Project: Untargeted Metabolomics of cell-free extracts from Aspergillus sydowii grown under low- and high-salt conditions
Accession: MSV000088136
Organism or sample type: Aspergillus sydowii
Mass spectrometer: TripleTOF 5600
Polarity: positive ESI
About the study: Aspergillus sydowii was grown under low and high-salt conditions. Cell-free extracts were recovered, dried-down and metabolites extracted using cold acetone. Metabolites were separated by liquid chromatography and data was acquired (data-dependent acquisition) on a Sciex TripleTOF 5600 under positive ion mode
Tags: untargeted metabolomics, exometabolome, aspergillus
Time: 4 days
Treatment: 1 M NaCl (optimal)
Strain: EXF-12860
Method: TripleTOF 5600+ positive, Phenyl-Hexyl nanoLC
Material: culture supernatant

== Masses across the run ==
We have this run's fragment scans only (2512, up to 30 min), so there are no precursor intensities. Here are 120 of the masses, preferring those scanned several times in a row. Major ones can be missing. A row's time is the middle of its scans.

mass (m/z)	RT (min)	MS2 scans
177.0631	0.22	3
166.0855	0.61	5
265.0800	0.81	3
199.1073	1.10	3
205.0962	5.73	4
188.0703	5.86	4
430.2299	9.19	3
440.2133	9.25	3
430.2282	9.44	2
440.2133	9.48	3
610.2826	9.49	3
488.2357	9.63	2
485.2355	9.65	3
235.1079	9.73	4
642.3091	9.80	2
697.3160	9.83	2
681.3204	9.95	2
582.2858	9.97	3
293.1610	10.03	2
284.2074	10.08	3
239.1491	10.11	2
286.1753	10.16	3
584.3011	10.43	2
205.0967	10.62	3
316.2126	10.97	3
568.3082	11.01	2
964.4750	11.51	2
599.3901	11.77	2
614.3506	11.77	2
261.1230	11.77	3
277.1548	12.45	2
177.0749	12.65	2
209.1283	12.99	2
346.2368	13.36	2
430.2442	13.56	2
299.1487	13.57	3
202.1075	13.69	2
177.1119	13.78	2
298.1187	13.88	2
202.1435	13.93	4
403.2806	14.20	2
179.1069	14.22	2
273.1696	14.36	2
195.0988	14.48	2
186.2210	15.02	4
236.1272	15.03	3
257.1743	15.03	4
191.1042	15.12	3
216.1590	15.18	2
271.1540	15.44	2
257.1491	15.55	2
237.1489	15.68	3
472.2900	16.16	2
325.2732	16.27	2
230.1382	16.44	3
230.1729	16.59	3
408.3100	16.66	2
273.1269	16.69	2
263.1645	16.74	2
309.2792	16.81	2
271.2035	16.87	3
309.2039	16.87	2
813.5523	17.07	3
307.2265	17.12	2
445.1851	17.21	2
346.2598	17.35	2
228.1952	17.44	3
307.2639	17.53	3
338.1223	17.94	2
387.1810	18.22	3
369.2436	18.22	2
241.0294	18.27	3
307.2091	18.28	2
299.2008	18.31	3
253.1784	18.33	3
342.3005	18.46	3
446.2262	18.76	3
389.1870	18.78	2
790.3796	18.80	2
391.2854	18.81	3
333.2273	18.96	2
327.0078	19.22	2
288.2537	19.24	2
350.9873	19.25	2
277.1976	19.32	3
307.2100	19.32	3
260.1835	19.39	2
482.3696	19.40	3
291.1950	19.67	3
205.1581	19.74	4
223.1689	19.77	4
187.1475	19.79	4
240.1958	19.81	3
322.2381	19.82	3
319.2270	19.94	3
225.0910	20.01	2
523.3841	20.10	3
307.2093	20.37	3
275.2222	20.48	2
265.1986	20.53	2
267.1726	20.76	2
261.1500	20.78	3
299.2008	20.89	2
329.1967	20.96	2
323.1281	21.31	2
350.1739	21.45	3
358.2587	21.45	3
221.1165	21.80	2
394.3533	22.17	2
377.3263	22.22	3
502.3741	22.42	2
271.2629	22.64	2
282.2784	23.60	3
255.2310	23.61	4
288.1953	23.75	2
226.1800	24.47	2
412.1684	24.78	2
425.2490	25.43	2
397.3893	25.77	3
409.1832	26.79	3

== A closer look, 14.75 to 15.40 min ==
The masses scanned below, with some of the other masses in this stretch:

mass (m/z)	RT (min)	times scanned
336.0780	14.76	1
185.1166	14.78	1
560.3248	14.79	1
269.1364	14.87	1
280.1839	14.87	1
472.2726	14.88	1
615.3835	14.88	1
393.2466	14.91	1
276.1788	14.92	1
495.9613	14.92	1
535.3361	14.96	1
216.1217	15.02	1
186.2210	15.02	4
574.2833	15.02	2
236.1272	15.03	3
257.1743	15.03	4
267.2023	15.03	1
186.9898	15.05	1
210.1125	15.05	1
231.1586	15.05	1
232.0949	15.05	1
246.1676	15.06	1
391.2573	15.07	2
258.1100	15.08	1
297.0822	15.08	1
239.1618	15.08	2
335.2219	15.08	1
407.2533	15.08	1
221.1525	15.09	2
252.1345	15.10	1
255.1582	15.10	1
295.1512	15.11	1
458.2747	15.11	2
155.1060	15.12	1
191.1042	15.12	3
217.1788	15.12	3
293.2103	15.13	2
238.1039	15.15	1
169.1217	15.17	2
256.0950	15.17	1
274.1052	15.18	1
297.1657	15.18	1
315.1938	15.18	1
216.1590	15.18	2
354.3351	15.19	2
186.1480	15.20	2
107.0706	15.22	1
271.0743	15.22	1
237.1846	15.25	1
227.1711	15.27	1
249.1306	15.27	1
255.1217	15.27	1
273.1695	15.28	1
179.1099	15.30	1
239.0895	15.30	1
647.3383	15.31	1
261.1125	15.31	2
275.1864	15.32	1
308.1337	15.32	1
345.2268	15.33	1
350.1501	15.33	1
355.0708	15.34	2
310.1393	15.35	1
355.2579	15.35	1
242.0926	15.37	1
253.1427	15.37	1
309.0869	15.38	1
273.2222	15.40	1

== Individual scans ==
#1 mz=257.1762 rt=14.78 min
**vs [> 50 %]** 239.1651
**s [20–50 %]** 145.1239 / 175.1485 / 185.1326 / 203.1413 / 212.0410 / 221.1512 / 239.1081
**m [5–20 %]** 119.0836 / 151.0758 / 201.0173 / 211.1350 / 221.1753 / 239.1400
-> Ion formula probably C14H25O4+. A better scan would help confirm this.
Peaks:
145.1239 C8H17O2+
175.1485 C13H19+
185.1326 C14H17+
203.1413 C14H19O+ (3 H2O lost)
211.1350 C12H19O3+ (C2H6O lost)
239.1651 C14H23O3+ (H2O lost)

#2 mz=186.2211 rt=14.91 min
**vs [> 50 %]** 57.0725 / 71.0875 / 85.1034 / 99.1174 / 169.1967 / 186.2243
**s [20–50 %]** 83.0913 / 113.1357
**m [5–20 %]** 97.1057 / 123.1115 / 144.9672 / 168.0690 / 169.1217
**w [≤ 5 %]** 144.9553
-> Small ions: 99.1174 C7H15+.

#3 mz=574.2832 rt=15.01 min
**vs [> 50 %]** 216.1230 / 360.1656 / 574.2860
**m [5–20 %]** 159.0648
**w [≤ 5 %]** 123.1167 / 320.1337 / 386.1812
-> Ion formula probably C27H44NO12+.
Peaks:
123.1167 C9H15+
159.0648 C7H11O4+
216.1230 C10H18NO4+
320.1337 C13H22NO8+
360.1656 C16H26NO8+
386.1812 C18H28NO8+
574.2860 C27H44NO12+ precursor

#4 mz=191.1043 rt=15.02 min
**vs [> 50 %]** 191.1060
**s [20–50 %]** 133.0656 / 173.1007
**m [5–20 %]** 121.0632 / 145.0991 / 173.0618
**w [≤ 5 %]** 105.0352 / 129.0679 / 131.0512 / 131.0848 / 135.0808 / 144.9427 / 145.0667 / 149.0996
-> The ion is C10H16NaO2+. This ion alone may not settle the call.

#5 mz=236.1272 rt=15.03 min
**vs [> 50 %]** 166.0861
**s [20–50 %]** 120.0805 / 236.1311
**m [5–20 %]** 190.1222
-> Ion formula probably C13H18NO3+. Likely class: Carboxylic acids and derivatives.
Peaks:
120.0805 C8H10N+
166.0861 C9H12NO2+ (C4H6O lost)
190.1222 C12H16NO+ (CH2O2 lost)
236.1311 C13H18NO3+ precursor
Possible structures for C13H17NO3 [M+H]+ (probability):
2-(2-methylpropanoylamino)-3-phenylpropanoic acid, CC(C)C(=O)NC(Cc1ccccc1)C(=O)O, p=29%
Phe-C4:0, CCCC(=O)NC(Cc1ccccc1)C(=O)O, p=16%
other, p=55%

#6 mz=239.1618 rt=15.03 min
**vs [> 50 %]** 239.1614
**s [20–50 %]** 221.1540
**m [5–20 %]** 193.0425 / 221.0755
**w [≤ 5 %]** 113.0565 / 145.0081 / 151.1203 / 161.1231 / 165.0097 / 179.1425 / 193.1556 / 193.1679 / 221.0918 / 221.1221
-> Mass differences fit CH2O2 to 193.1556, C2H4O2 to 179.1425.

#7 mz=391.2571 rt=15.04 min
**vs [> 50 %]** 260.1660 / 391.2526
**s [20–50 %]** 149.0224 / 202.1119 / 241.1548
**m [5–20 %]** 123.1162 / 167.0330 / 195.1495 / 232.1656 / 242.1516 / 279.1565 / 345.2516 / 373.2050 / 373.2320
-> Mass differences fit CH2O2 to 345.2516. Ranked ion formulas (unconfirmed): C17H35N4O6+, score 0.13.

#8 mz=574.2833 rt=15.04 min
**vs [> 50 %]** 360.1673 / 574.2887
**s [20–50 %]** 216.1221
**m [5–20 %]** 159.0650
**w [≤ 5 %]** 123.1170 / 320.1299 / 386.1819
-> Ion formula probably C27H44NO12+. A better scan would help confirm this.
Peaks:
123.1170 C9H15+
159.0650 C7H11O4+
216.1221 C10H18NO4+
360.1673 C16H26NO8+
386.1819 C18H28NO8+
574.2887 C27H44NO12+ precursor

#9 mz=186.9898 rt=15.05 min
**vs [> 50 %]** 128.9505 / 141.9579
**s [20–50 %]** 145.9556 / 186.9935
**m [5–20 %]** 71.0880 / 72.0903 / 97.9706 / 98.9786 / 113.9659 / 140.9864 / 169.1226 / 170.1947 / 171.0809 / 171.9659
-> Reads as inorganic or metal-containing ion.

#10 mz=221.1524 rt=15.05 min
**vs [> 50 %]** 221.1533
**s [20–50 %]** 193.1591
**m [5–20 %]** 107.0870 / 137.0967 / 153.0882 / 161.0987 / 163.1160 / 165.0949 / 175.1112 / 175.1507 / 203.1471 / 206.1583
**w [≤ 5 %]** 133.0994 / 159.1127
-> The ion is C14H21O2+. A better scan would help confirm this.

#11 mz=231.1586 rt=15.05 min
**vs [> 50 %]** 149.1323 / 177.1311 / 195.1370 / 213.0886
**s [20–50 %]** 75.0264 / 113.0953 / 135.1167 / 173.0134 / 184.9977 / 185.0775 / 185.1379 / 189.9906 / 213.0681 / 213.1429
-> Ion formula probably C12H23O4+.

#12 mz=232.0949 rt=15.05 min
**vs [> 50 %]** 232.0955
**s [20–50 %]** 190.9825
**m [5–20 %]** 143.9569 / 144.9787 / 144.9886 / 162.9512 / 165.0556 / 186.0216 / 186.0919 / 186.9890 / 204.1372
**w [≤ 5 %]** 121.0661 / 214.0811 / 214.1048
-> The ion is C11H15NNaO3+. This ion alone may not settle the call.

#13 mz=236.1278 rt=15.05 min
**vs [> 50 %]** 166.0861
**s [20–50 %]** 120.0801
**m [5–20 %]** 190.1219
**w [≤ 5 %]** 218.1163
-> Ion formula probably C13H18NO3+. Likely class: Carboxylic acids and derivatives.
Peaks:
120.0801 C8H10N+
166.0861 C9H12NO2+ (C4H6O lost)
190.1219 C12H16NO+ (CH2O2 lost)
218.1163 C13H16NO2+ (H2O lost)
Possible structures for C13H17NO3 [M+H]+ (probability):
2-(2-methylpropanoylamino)-3-phenylpropanoic acid, CC(C)C(=O)NC(Cc1ccccc1)C(=O)O, p=29%
Phe-C4:0, CCCC(=O)NC(Cc1ccccc1)C(=O)O, p=16%
other, p=55%

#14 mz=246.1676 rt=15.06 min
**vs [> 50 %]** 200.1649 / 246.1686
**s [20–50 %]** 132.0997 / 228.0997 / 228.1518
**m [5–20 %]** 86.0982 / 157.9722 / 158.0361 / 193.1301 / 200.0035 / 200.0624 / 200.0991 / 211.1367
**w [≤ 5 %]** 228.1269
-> Ion formula probably C12H24NO4+. Likely class: Carboxylic acids and derivatives.
Peaks:
200.1649 C11H22NO2+ (CH2O2 lost)
246.1686 C12H24NO4+ precursor

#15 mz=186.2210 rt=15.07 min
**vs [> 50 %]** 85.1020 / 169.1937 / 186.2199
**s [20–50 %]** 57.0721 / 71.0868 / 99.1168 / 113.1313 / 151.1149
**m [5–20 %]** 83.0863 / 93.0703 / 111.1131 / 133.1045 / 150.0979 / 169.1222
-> The ion is C12H28N+.
Peaks:
71.0868 C5H11+
83.0863 C6H11+
85.1020 C6H13+
99.1168 C7H15+ (C5H13N lost)
113.1313 C8H17+ (C4H11N lost)
169.1937 C12H25+ (NH3 lost)
186.2199 C12H28N+ precursor

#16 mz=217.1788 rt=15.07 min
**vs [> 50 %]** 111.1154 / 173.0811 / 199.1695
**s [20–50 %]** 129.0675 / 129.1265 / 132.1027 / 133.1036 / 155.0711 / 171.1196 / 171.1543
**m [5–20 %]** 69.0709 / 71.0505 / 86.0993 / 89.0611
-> C12H25O3+; most likely C12H24O3 as [M+H]+. No structure assigned.

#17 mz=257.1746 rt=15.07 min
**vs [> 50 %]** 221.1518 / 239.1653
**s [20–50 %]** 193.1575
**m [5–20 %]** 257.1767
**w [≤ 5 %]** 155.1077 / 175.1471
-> C14H25O4+; most likely C14H24O4 as [M+H]+. No structure assigned.
Peaks:
155.1077 C9H15O2+
175.1471 C13H19+
193.1575 C13H21O+ (CH2O2 + H2O lost)
221.1518 C14H21O2+ (2 H2O lost)
239.1653 C14H23O3+ (H2O lost)
257.1767 C14H25O4+ precursor

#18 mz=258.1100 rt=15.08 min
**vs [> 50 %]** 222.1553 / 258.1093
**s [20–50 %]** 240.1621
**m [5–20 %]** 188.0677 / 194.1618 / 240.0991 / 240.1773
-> Ion formula probably C13H17NNaO3+. This ion alone may not settle the call.

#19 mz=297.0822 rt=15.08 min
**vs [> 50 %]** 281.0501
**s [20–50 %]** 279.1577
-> Reads as siloxane background ion.

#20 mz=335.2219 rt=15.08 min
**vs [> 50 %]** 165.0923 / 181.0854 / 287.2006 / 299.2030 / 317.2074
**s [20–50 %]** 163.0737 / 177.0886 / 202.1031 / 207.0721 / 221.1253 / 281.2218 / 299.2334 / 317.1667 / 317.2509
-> Mass differences fit 2 H2O to 299.2030.

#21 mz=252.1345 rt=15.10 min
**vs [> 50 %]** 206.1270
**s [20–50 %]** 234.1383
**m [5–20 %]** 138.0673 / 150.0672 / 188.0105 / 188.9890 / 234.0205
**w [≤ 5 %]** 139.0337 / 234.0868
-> Ranked ion formulas (unconfirmed): C12H18N3O3+, score 0.76. The first would be C12H17N3O3 as [M+H]+. If C12H18N3O3+: assigned product ions: 206.1270 C11H16N3O+, 150.0672 C7H8N3O+, 138.0673 C6H8N3O+.

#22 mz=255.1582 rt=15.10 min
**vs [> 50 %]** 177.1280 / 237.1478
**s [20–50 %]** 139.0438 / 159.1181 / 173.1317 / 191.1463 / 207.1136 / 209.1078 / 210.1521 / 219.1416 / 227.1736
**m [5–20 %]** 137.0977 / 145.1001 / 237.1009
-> Ion formula probably C14H23O4+.

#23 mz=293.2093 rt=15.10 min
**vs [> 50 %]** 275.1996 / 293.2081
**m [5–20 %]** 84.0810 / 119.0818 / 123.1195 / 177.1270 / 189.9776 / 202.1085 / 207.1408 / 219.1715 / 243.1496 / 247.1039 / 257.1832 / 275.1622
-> Mass differences fit H2O to 275.1996. Small ions: 84.0810 C5H10N+. Ranked ion formulas (unconfirmed): C18H29O3+, score 0.49; C13H29N2O5+, score 0.09. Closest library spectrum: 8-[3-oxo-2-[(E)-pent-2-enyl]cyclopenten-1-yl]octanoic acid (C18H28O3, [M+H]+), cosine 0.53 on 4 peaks; too weak to name it.

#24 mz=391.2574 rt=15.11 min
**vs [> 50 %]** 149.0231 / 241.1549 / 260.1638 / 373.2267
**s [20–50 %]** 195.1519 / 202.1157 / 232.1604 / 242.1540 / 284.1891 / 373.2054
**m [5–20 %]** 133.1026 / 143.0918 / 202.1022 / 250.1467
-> Unknown.

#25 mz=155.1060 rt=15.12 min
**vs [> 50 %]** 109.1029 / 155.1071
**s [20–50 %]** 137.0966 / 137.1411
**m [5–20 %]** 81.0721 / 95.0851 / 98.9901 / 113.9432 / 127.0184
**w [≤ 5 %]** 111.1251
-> C9H15O2+; most likely C9H14O2 as [M+H]+. No structure assigned. A better scan would help confirm this.
Peaks:
95.0851 C7H11+ (C2H4O2 lost)
109.1029 C8H13+ (CH2O2 lost)
137.0966 C9H13O+ (H2O lost)
155.1071 C9H15O2+ precursor
Possible structures for C9H14O2 [M+H]+ (probability):
4-methyl-2-propan-2-yl-2,3-dihydropyran-6-one, CC1=CC(=O)OC(C(C)C)C1, p=34%
2-nonen-4-olide, CCCCCC1C=CC(=O)O1, p=14%
2-butan-2-yl-2,3-dihydropyran-6-one, CCC(C)C1CC=CC(=O)O1, p=3%
2-butyl-3-methyl-2H-furan-5-one, CCCCC1OC(=O)C=C1C, p=3%
2-(3-methylcyclohexen-1-yl)acetic acid, CC1C=C(CC(=O)O)CCC1, p=3%
other, p=43%

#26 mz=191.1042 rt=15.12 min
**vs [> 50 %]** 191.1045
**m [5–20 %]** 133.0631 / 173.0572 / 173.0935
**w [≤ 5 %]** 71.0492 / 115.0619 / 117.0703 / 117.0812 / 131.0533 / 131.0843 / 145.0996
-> C10H16NaO2+; most likely C10H16O2 as [M+Na]+. No structure assigned. This ion alone may not settle the call.
Peaks:
71.0492 C4H7O+
117.0703 C9H9+
133.0631 C7H10NaO+ (C3H6O lost)
173.0935 C10H14NaO+ (H2O lost)
191.1045 C10H16NaO2+ precursor

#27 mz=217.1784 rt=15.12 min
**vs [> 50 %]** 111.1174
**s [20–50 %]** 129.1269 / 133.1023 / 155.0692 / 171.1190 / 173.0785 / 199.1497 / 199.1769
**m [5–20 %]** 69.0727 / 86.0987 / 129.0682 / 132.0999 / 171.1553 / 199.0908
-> C12H25O3+; most likely C12H24O3 as [M+H]+. No structure assigned.

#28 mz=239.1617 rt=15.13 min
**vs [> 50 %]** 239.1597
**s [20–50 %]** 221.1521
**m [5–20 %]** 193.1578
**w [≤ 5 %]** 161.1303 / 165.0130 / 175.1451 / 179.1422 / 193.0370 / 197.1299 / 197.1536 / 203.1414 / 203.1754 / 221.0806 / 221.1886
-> Mass differences fit H2O to 221.1521, CH2O2 to 193.1578. Ranked ion formulas (unconfirmed): C14H23O3+, score 0.73; C12H24NaO3+, score 0.19. The first would be C14H22O3 as [M+H]+. If C14H23O3+: fragments: 221.1521 C14H21O2+, 203.1414 C14H19O+, 197.1536 C12H21O2+, 193.1578 C13H21O+, 179.1422 C12H19O+.

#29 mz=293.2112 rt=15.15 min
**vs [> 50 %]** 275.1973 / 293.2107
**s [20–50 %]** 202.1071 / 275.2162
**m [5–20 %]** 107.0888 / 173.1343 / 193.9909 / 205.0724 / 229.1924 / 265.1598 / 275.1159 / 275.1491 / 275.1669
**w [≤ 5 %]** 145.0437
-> C18H29O3+; most likely C18H28O3 as [M+H]+. No structure assigned.

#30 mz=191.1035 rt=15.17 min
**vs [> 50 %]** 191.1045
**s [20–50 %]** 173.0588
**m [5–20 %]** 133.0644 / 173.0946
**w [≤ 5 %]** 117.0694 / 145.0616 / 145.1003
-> The ion is C10H16NaO2+. This ion alone may not settle the call.

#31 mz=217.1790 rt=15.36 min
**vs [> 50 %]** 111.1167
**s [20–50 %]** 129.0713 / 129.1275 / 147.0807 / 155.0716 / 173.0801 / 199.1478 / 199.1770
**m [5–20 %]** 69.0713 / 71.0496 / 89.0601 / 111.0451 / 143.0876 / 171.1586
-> C12H25O3+; most likely C12H24O3 as [M+H]+. No structure assigned.

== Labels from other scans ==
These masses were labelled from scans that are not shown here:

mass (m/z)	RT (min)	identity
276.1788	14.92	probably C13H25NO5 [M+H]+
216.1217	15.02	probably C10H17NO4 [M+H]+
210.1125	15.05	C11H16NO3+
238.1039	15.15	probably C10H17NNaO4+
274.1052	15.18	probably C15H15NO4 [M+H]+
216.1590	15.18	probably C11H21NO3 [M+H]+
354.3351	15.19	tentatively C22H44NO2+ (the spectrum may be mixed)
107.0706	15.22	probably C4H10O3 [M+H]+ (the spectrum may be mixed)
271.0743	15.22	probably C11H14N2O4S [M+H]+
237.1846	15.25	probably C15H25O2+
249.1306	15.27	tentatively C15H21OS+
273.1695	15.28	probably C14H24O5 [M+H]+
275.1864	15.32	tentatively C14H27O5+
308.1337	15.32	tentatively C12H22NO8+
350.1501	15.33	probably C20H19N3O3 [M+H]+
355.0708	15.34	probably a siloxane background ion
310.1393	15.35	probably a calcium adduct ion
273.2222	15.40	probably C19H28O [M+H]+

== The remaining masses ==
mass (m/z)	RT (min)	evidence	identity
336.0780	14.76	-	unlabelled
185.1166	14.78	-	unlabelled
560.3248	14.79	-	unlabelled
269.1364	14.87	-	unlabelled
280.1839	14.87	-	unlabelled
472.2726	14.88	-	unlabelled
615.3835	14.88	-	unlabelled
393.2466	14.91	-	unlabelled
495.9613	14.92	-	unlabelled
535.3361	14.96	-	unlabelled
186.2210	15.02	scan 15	C12H28N+
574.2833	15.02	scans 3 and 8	tentatively C27H44NO12+
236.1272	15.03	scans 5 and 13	tentatively C13H18NO3+
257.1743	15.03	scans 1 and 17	probably C14H24O4 [M+H]+
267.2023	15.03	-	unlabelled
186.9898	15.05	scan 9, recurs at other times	probably an inorganic or metal-containing ion (perhaps background, or a peak's tail)
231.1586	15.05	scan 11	tentatively C12H23O4+
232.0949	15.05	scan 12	probably C11H15NNaO3+
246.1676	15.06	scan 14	tentatively C12H24NO4+
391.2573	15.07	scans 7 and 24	unlabelled
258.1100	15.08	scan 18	tentatively C13H17NNaO3+
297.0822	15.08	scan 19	probably a siloxane background ion
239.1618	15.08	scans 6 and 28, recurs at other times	unlabelled (perhaps background, or a peak's tail)
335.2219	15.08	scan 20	unlabelled
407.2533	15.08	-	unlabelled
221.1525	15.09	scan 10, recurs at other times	probably C14H21O2+ (perhaps background, or a peak's tail)
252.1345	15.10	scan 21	unlabelled
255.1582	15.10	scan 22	tentatively C14H23O4+
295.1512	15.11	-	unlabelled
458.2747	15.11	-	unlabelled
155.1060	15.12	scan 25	probably C9H14O2 [M+H]+
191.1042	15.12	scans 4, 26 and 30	probably C10H16O2 [M+Na]+
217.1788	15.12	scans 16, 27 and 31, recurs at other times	probably C12H24O3 [M+H]+ (perhaps background, or a peak's tail)
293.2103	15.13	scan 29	probably C18H28O3 [M+H]+
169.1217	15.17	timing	probably [M+H]+ of the molecule that gives 191.1042 (C10H16O2)
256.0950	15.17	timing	probably [M+H-H2O]+ of the molecule that gives 274.1052 (C15H15NO4)
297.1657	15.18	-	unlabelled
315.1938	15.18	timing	probably [M+Na]+ of the molecule that gives 293.2103 (C18H28O3)
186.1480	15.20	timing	probably [M+NH4]+ of the molecule that gives 191.1042 (C10H16O2)
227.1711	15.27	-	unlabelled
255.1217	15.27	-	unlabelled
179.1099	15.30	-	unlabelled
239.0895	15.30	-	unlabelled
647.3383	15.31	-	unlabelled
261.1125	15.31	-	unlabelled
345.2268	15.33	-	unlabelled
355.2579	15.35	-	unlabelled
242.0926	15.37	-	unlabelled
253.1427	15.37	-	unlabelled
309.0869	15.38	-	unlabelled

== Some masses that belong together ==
- At 15.12 min, 3 masses probably come from one molecule, C10H16O2: 191.1042 [M+Na]+, 169.1217 [M+H]+ and 186.1480 [M+NH4]+.
- At 15.13 min, 2 masses probably come from one molecule, C18H28O3: 293.2103 [M+H]+ and 315.1938 [M+Na]+.
- At 15.18 min, 2 masses probably come from one molecule, C15H15NO4: 274.1052 [M+H]+ and 256.0950 [M+H-H2O]+.